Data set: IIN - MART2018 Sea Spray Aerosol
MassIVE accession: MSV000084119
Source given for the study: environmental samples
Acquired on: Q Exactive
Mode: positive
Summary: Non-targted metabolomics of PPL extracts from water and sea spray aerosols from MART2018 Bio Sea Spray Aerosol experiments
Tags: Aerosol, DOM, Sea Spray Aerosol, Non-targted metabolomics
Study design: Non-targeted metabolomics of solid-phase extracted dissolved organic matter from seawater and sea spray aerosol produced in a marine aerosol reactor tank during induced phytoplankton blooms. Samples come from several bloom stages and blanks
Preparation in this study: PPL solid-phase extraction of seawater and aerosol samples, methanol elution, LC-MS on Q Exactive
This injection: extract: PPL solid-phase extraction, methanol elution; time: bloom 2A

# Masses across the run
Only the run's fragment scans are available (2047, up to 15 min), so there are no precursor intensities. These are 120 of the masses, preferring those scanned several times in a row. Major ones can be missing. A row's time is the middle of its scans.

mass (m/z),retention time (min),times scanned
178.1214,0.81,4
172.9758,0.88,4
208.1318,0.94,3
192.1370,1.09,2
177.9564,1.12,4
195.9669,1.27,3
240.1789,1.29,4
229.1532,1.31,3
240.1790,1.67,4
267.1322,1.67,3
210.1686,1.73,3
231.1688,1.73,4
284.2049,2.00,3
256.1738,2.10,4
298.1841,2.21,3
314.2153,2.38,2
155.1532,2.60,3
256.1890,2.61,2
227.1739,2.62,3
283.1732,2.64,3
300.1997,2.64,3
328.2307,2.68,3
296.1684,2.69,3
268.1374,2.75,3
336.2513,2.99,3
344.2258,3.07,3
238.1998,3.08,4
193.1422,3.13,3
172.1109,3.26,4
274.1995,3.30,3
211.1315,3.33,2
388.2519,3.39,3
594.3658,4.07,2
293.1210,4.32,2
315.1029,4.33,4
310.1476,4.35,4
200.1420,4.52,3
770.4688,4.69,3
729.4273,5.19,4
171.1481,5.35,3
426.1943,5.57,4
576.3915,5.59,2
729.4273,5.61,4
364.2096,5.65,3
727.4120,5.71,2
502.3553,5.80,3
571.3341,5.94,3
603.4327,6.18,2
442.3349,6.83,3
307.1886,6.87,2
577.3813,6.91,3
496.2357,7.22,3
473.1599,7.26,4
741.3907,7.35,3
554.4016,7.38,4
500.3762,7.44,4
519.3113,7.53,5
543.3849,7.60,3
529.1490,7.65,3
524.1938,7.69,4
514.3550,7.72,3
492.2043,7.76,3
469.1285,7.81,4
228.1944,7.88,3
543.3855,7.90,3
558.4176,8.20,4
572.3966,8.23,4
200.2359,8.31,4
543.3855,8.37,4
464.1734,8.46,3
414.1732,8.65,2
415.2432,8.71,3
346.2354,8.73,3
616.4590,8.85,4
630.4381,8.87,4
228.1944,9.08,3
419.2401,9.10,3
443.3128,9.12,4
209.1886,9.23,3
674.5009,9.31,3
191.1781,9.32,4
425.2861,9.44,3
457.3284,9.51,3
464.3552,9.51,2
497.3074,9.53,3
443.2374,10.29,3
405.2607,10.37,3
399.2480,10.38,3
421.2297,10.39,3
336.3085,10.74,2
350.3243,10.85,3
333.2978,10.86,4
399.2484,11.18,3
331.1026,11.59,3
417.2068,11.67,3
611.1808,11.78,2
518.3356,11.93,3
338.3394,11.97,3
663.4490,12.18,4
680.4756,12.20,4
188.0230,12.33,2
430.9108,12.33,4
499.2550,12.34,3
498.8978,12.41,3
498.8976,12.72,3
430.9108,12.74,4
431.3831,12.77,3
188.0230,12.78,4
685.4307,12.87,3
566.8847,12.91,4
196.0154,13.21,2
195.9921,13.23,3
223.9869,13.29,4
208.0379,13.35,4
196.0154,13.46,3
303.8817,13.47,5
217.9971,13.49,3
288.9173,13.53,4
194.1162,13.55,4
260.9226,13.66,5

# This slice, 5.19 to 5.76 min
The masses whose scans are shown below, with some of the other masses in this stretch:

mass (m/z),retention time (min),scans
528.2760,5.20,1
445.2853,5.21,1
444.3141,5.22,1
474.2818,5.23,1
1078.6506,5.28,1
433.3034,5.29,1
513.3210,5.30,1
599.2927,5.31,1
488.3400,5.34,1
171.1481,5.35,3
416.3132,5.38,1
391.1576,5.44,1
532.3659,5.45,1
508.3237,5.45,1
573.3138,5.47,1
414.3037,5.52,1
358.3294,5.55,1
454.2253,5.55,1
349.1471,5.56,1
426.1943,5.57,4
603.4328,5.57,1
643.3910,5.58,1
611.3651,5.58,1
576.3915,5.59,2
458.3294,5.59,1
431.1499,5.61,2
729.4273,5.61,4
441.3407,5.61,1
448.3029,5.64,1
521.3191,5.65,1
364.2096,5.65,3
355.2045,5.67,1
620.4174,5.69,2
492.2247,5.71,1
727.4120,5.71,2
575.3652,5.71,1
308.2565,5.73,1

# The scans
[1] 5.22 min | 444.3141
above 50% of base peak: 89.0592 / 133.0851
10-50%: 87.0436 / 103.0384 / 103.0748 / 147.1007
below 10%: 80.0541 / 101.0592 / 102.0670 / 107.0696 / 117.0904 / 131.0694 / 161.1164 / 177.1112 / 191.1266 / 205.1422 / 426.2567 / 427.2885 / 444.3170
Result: Likely formula C20H42O9 ([M+NH4]+, ion C20H46NO9+). Estimated probability 0.93. Likely class: Organooxygen compounds.
Peak formulas, by exact mass: 87.0436: C4H7O2+; 89.0592: C4H9O2+; 101.0592: C5H9O2+; 103.0384: C4H7O3+; 103.0748: C5H11O2+; 117.0904: C6H13O2+; 133.0851: C6H13O3+; 147.1007: C7H15O3+; 161.1164: C8H17O3+; 177.1112: C8H17O4+; 191.1266: C9H19O4+; 205.1422: C10H21O4+; 427.2885: C20H43O9+ (NH3 lost); 444.3170: C20H46NO9+ precursor

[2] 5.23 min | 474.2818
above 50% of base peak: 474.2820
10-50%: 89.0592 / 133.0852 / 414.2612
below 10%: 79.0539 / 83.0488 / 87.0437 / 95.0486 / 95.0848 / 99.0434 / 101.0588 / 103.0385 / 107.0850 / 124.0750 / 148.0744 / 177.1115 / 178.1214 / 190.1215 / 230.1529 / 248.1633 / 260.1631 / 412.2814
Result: Tentative composition C27H40NO6+. Estimated probability 0.86.
Peak formulas, by exact mass: 79.0539: C6H7+; 83.0488: C5H7O+; 87.0437: C4H7O2+; 95.0486: C6H7O+; 95.0848: C7H11+; 99.0434: C5H7O2+; 101.0588: C5H9O2+; 103.0385: C4H7O3+; 107.0850: C8H11+; 124.0750: C7H10NO+; 148.0744: C9H10NO+; 178.1214: C11H16NO+; 190.1215: C12H16NO+; 230.1529: C15H20NO+; 248.1633: C15H22NO2+; 260.1631: C16H22NO2+; 412.2814: C26H38NO3+ (CH2O3 lost); 414.2612: C25H36NO4+ (C2H4O2 lost); 474.2820: C27H40NO6+ precursor

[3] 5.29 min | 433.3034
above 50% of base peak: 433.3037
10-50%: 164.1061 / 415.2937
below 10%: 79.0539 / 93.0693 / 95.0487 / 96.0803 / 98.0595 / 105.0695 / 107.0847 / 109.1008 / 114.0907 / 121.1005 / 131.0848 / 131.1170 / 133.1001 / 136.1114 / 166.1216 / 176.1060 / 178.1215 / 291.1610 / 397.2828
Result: The ion is C25H41N2O4+. Estimated probability 1.00.
Peak formulas, by exact mass: 79.0539: C6H7+; 93.0693: C7H9+; 95.0487: C6H7O+; 96.0803: C6H10N+; 98.0595: C5H8NO+; 107.0847: C8H11+; 109.1008: C8H13+; 114.0907: C6H12NO+; 121.1005: C9H13+; 131.0848: C10H11+; 131.1170: C6H15N2O+; 164.1061: C10H14NO+; 166.1216: C10H16NO+; 176.1060: C11H14NO+; 178.1215: C11H16NO+; 397.2828: C25H37N2O2+ (2 H2O lost); 415.2937: C25H39N2O3+ (H2O lost); 433.3037: C25H41N2O4+ precursor

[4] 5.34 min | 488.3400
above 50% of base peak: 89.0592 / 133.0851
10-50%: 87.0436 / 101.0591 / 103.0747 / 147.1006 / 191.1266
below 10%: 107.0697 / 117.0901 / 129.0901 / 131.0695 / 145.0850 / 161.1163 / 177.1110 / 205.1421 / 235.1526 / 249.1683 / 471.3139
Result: Likely formula C22H46O10 ([M+NH4]+, ion C22H50NO10+). Estimated probability 0.96. Likely class: Organooxygen compounds.
Chance of each structure for C22H46O10 [M+NH4]+: 0.28 CCCOCCOCCOCCOCCOCCOCCOCCOCCOCCOC; 0.11 COCCOCCOCCOCCOCCOCCOCCOCCOCCOC(C)C; 0.61 not listed
Peak formulas, by exact mass: 87.0436: C4H7O2+; 89.0592: C4H9O2+; 101.0591: C5H9O2+; 103.0747: C5H11O2+; 133.0851: C6H13O3+; 147.1006: C7H15O3+; 161.1163: C8H17O3+; 177.1110: C8H17O4+; 191.1266: C9H19O4+; 205.1421: C10H21O4+; 471.3139: C22H47O10+ (NH3 lost)

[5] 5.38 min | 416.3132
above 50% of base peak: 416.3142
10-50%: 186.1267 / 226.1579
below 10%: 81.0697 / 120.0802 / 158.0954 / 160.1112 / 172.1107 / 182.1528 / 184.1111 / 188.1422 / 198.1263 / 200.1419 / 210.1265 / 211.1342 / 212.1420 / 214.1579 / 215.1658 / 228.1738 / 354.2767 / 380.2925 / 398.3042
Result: The ion is C26H42NO3+. Estimated probability 0.99.
Peak formulas, by exact mass: 160.1112: C11H14N+; 184.1111: C13H14N+; 186.1267: C13H16N+; 188.1422: C13H18N+; 200.1419: C14H18N+; 212.1420: C15H18N+; 214.1579: C15H20N+; 226.1579: C16H20N+; 228.1738: C16H22N+; 354.2767: C24H36NO+ (C2H6O2 lost); 380.2925: C26H38NO+ (2 H2O lost); 416.3142: C26H42NO3+ precursor

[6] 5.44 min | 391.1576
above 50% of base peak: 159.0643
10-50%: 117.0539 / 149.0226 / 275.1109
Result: Level 4: C17H26O10 | [M+H]+.
Peak formulas, by exact mass: 117.0539: C5H9O3+; 149.0226: C8H5O3+; 159.0643: C7H11O4+; 275.1109: C12H19O7+

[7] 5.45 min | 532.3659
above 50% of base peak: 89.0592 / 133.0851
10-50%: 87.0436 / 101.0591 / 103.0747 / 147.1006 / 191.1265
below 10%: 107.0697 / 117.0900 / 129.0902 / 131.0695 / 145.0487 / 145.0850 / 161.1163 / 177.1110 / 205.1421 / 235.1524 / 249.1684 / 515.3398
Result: Likely formula C24H50O11 ([M+NH4]+, ion C24H54NO11+). Estimated probability 0.97. Likely class: Organooxygen compounds.
Chance of each structure for C24H50O11 [M+NH4]+: 0.11 COCCOCCOCCOCCOCCOCCOCCOCCOCCOCCOC(C)C; 0.89 not listed
Peak formulas, by exact mass: 87.0436: C4H7O2+; 89.0592: C4H9O2+; 101.0591: C5H9O2+; 103.0747: C5H11O2+; 133.0851: C6H13O3+; 147.1006: C7H15O3+; 177.1110: C8H17O4+; 191.1265: C9H19O4+; 205.1421: C10H21O4+

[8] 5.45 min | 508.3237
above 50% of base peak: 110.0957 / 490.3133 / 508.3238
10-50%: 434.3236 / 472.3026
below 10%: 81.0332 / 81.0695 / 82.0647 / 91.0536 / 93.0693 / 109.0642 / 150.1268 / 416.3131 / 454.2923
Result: The ion is C28H46NO7+. Estimated probability 1.00.
Peak formulas, by exact mass: 93.0693: C7H9+; 110.0957: C7H12N+; 416.3131: C26H42NO3+ (C2H4O4 lost); 434.3236: C26H44NO4+ (C2H2O3 lost); 472.3026: C28H42NO5+ (2 H2O lost); 490.3133: C28H44NO6+ (H2O lost); 508.3238: C28H46NO7+ precursor

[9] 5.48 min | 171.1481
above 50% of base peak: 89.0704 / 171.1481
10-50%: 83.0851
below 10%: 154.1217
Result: Likely formula C9H18N2O ([M+H]+, ion C9H19N2O+). Estimated probability 0.94.
Chance of each structure for C9H18N2O [M+H]+: 0.08 2-amino-N-cyclohexylpropanamide, CC(N)C(=O)NC1CCCCC1; 0.04 2-(methylamino)-N-(1-methylcyclopentyl)acetamide, CNCC(=O)NC1(C)CCCC1; 0.04 1-Cyclohexyl-3-ethylurea, CCNC(=O)NC1CCCCC1; 0.84 not listed
Peak formulas, by exact mass: 83.0851: C6H11+ (C3H8N2O lost); 89.0704: C3H9N2O+ (C6H10 lost); 154.1217: C9H16NO+ (NH3 lost); 171.1481: C9H19N2O+ precursor

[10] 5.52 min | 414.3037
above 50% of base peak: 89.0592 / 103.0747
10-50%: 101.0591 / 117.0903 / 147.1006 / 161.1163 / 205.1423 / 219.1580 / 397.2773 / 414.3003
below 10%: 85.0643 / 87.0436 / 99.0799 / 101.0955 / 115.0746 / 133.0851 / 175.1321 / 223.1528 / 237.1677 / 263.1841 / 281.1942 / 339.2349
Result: Likely formula C19H40O8 ([M+NH4]+, ion C19H44NO8+). Estimated probability 0.93. Likely class: Organooxygen compounds.
Peak formulas, by exact mass: 87.0436: C4H7O2+; 89.0592: C4H9O2+; 101.0591: C5H9O2+; 103.0747: C5H11O2+; 115.0746: C6H11O2+; 117.0903: C6H13O2+; 133.0851: C6H13O3+; 147.1006: C7H15O3+; 161.1163: C8H17O3+; 175.1321: C9H19O3+; 205.1423: C10H21O4+; 219.1580: C11H23O4+; 223.1528: C10H23O5+; 281.1942: C13H29O6+; 339.2349: C16H35O7+ (C3H9NO lost); 397.2773: C19H41O8+ (NH3 lost); 414.3003: C19H44NO8+ precursor

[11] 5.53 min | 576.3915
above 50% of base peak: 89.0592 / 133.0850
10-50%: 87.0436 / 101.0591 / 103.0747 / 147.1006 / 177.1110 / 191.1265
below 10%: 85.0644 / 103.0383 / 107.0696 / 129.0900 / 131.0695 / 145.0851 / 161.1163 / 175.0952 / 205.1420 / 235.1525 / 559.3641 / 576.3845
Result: Likely formula C26H54O12 ([M+NH4]+, ion C26H58NO12+). Estimated probability 0.95.
Chance of each structure for C26H54O12 [M+NH4]+: 0.21 COCCOCCOCCOCCOCCOCCOCCOCCOCCOCCOCCOC(C)C; 0.09 CCCOCCOCCOCCOCCOCCOCCOCCOCCOCCOCCOCCOC; 0.04 CCCOCCOCCOCCOCC(COCCOCCOCCOC)OCCOCCOCCOC; 0.66 not listed
Peak formulas, by exact mass: 85.0644: C5H9O+; 87.0436: C4H7O2+; 89.0592: C4H9O2+; 101.0591: C5H9O2+; 103.0383: C4H7O3+; 103.0747: C5H11O2+; 133.0850: C6H13O3+; 147.1006: C7H15O3+; 177.1110: C8H17O4+; 191.1265: C9H19O4+

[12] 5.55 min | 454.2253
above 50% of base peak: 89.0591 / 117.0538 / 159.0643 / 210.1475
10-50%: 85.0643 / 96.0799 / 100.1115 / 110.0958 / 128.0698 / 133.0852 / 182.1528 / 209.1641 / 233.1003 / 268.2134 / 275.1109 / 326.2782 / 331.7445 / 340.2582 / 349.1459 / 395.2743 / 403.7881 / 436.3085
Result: The ion is C19H36NO11+. Estimated probability 0.98.
Peak formulas, by exact mass: 85.0643: C5H9O+; 89.0591: C4H9O2+; 117.0538: C5H9O3+; 133.0852: C6H13O3+; 159.0643: C7H11O4+; 182.1528: C11H20NO+; 210.1475: C12H20NO2+; 233.1003: C10H17O6+; 275.1109: C12H19O7+; 349.1459: C15H25O9+

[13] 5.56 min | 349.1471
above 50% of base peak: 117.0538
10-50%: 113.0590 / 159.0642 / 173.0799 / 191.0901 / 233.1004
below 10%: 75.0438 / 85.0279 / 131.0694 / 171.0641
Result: Tentative composition C15H25O9+. Estimated probability 0.85.
Peak formulas, by exact mass: 75.0438: C3H7O2+; 85.0279: C4H5O2+; 113.0590: C6H9O2+; 117.0538: C5H9O3+; 159.0642: C7H11O4+; 171.0641: C8H11O4+; 173.0799: C8H13O4+; 191.0901: C8H15O5+; 233.1004: C10H17O6+

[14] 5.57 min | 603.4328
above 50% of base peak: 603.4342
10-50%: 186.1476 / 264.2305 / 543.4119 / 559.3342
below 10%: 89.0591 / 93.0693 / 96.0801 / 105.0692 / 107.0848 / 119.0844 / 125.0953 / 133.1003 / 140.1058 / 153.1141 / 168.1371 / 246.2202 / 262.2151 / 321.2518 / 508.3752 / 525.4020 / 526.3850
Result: The ion is C35H59N2O6+. Estimated probability 0.97.
Peak formulas, by exact mass: 93.0693: C7H9+; 96.0801: C6H10N+; 105.0692: C8H9+; 107.0848: C8H11+; 119.0844: C9H11+; 125.0953: C8H13O+; 133.1003: C10H13+; 140.1058: C8H14NO+; 168.1371: C10H18NO+; 186.1476: C10H20NO2+; 246.2202: C17H28N+; 262.2151: C17H28NO+; 264.2305: C17H30NO+; 321.2518: C19H33N2O2+; 508.3752: C33H50NO3+; 525.4020: C33H53N2O3+ (C2H6O3 lost); 526.3850: C33H52NO4+ (C2H7NO2 lost); 543.4119: C33H55N2O4+ (C2H4O2 lost); 603.4342: C35H59N2O6+ precursor

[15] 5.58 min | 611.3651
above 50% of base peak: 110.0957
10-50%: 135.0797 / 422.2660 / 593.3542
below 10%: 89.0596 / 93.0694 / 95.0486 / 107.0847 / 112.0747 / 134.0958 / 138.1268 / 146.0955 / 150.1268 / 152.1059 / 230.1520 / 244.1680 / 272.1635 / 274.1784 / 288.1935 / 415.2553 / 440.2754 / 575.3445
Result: Ion C35H51N2O7+; neutral C35H50N2O7, RDBE 12; structure open.
Peak formulas, by exact mass: 93.0694: C7H9+; 95.0486: C6H7O+; 107.0847: C8H11+; 110.0957: C7H12N+; 135.0797: C9H11O+; 138.1268: C9H16N+; 150.1268: C10H16N+; 152.1059: C9H14NO+; 230.1520: C15H20NO+; 244.1680: C16H22NO+; 272.1635: C17H22NO2+; 288.1935: C18H26NO2+; 415.2553: C24H35N2O4+; 422.2660: C27H36NO3+; 440.2754: C27H38NO4+; 575.3445: C35H47N2O5+ (2 H2O lost); 593.3542: C35H49N2O6+ (H2O lost)

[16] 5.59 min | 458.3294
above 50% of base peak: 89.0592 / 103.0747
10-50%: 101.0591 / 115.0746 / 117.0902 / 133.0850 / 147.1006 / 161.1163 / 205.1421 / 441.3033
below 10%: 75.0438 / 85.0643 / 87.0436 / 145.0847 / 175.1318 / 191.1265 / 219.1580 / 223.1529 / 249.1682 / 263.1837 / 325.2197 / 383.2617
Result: Likely formula C21H44O9 ([M+NH4]+, ion C21H48NO9+). Estimated probability 0.92. Likely class: Organooxygen compounds.
Peak formulas, by exact mass: 85.0643: C5H9O+; 87.0436: C4H7O2+; 89.0592: C4H9O2+; 101.0591: C5H9O2+; 103.0747: C5H11O2+; 115.0746: C6H11O2+; 117.0902: C6H13O2+; 133.0850: C6H13O3+; 145.0847: C7H13O3+; 147.1006: C7H15O3+; 161.1163: C8H17O3+; 175.1318: C9H19O3+; 191.1265: C9H19O4+; 205.1421: C10H21O4+; 219.1580: C11H23O4+; 223.1529: C10H23O5+; 249.1682: C12H25O5+; 325.2197: C15H33O7+; 383.2617: C18H39O8+ (C3H9NO lost); 441.3033: C21H45O9+ (NH3 lost)

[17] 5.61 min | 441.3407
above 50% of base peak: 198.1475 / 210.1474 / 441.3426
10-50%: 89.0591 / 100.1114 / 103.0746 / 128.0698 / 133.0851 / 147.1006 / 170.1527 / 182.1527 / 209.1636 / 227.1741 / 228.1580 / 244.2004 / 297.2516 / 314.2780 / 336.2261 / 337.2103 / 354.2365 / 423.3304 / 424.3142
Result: Likely formula C23H44N4O4 ([M+H]+, ion C23H45N4O4+). Estimated probability 0.96.
Peak formulas, by exact mass: 100.1114: C6H14N+; 103.0746: C5H11O2+; 128.0698: C6H10NO2+; 147.1006: C7H15O3+; 170.1527: C10H20NO+; 182.1527: C11H20NO+; 198.1475: C11H20NO2+; 209.1636: C12H21N2O+; 210.1474: C12H20NO2+; 227.1741: C12H23N2O2+; 228.1580: C12H22NO3+; 244.2004: C12H26N3O2+; 297.2516: C17H33N2O2+; 314.2780: C17H36N3O2+; 354.2365: C18H32N3O4+ (C5H13N lost); 423.3304: C23H43N4O3+ (H2O lost); 424.3142: C23H42N3O4+ (NH3 lost); 441.3426: C23H45N4O4+ precursor

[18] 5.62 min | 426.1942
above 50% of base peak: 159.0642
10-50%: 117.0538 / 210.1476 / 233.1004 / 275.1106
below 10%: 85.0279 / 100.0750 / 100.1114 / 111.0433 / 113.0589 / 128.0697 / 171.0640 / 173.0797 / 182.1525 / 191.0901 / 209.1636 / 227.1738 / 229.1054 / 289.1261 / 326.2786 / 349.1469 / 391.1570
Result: Likely formula C17H28O11 ([M+NH4]+, ion C17H32NO11+). Estimated probability 0.97.
Peak formulas, by exact mass: 113.0589: C6H9O2+; 117.0538: C5H9O3+; 159.0642: C7H11O4+; 171.0640: C8H11O4+; 173.0797: C8H13O4+; 182.1525: C11H20NO+; 210.1476: C12H20NO2+; 233.1004: C10H17O6+; 275.1106: C12H19O7+; 289.1261: C13H21O7+; 349.1469: C15H25O9+ (C2H7NO2 lost); 391.1570: C17H27O10+ (H2O + NH3 lost)

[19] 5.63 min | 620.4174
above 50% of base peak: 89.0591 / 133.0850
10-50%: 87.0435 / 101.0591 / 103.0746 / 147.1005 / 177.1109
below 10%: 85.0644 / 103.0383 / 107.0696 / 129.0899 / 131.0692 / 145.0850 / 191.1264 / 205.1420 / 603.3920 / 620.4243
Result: Likely formula C28H58O13 ([M+NH4]+, ion C28H62NO13+). Estimated probability 0.97. Likely class: Organooxygen compounds.
Peak formulas, by exact mass: 87.0435: C4H7O2+; 89.0591: C4H9O2+; 101.0591: C5H9O2+; 103.0746: C5H11O2+; 131.0692: C6H11O3+; 133.0850: C6H13O3+; 147.1005: C7H15O3+; 177.1109: C8H17O4+; 191.1264: C9H19O4+; 620.4243: C28H62NO13+ precursor

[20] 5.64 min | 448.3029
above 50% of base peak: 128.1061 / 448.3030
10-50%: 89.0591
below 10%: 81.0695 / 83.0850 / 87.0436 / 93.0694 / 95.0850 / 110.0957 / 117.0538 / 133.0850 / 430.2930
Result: The ion is C26H42NO5+. Estimated probability 0.99.
Peak formulas, by exact mass: 128.1061: C7H14NO+; 430.2930: C26H40NO4+ (H2O lost); 448.3030: C26H42NO5+ precursor

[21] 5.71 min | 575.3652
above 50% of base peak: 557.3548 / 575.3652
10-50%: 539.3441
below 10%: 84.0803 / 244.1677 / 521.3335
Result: Tentative composition C32H51N2O7+. Estimated probability 0.63.
Peak formulas, by exact mass: 244.1677: C16H22NO+; 521.3335: C32H45N2O4+ (3 H2O lost); 539.3441: C32H47N2O5+ (2 H2O lost); 557.3548: C32H49N2O6+ (H2O lost); 575.3652: C32H51N2O7+ precursor

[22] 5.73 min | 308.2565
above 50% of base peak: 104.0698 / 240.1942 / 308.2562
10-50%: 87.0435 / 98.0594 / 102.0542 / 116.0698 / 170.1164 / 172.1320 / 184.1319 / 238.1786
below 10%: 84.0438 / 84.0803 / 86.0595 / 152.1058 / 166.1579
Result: The ion is C19H34NO2+. Estimated probability 1.00.
Peak formulas, by exact mass: 84.0803: C5H10N+; 86.0595: C4H8NO+; 87.0435: C4H7O2+; 98.0594: C5H8NO+; 102.0542: C4H8NO2+; 104.0698: C4H10NO2+; 116.0698: C5H10NO2+; 152.1058: C9H14NO+; 166.1579: C11H20N+; 170.1164: C9H16NO2+; 172.1320: C9H18NO2+; 184.1319: C10H18NO2+; 238.1786: C14H24NO2+ (C5H10 lost); 240.1942: C14H26NO2+ (C5H8 lost); 308.2562: C19H34NO2+ precursor

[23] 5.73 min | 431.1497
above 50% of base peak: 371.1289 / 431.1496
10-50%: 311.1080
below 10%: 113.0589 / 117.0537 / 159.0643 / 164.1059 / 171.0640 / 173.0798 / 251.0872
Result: Appears at about the same time as scan 18, and together they fit one molecule, C17H28O11, as [M+NH4]+ there and [M+Na]+ here. That would make the ion C17H28NaO11+.
Chance of each structure for C17H28O11 [M+Na]+: 0.20 CC(=O)OCC(COCC(CO)OCC(COC(C)=O)OC(C)=O)OC(C)=O; 0.13 CC(=O)OCC(COCC(O)COCC(COC(C)=O)OC(C)=O)OC(C)=O (in silico); 0.09 CC(=O)OCC(COCC(CO)OC(C)=O)OCC(COC(C)=O)OC(C)=O; 0.58 not listed
Peak formulas, by exact mass: 113.0589: C6H9O2+; 117.0537: C5H9O3+; 159.0643: C7H11O4+; 171.0640: C8H11O4+; 173.0798: C8H13O4+; 311.1080: C13H20NaO7+; 371.1289: C15H24NaO9+ (C2H4O2 lost); 431.1496: C17H28NaO11+ precursor

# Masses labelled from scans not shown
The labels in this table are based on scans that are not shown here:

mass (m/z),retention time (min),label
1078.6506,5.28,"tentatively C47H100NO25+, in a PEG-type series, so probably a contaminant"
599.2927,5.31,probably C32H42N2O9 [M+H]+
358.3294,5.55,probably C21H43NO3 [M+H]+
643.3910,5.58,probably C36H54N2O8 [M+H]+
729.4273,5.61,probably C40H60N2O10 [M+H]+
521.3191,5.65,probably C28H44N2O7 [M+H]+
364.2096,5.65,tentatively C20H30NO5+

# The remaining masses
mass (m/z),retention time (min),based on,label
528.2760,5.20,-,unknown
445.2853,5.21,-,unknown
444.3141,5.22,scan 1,"probably C20H42O9 [M+NH4]+, in a PEG-type series, so probably a contaminant"
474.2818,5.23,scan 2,tentatively C27H40NO6+
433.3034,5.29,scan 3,C25H41N2O4+
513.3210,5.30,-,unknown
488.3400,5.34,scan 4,"probably C22H46O10 [M+NH4]+, in a PEG-type series, so probably a contaminant"
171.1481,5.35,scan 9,probably C9H18N2O [M+H]+
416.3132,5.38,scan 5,C26H42NO3+
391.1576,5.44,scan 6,probably C17H26O10 [M+H]+
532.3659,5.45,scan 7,"probably C24H50O11 [M+NH4]+, in a PEG-type series, so probably a contaminant"
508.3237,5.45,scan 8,C28H46NO7+
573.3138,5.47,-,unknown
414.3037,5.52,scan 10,"probably C19H40O8 [M+NH4]+, in a PEG-type series, so probably a contaminant"
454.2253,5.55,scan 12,C19H36NO11+
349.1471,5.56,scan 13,tentatively C15H25O9+
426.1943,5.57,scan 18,probably C17H28O11 [M+NH4]+
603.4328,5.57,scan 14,C35H59N2O6+
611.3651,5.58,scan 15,C35H51N2O7+
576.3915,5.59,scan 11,"probably C26H54O12 [M+NH4]+, in a PEG-type series, so probably a contaminant"
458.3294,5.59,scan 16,"probably C21H44O9 [M+NH4]+, in a PEG-type series, so probably a contaminant"
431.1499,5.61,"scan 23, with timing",probably [M+Na]+ of the molecule that gives 426.1943 (C17H28O11)
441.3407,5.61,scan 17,probably C23H44N4O4 [M+H]+
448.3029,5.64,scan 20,C26H42NO5+
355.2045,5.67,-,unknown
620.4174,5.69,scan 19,"probably C28H58O13 [M+NH4]+, in a PEG-type series, so probably a contaminant"
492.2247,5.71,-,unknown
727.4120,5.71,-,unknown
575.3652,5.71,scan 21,tentatively C32H51N2O7+
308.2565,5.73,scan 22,C19H34NO2+

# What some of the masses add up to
- At 5.57 min, 2 masses probably come from one molecule, C17H28O11: 426.1943 [M+NH4]+ and 431.1499 [M+Na]+.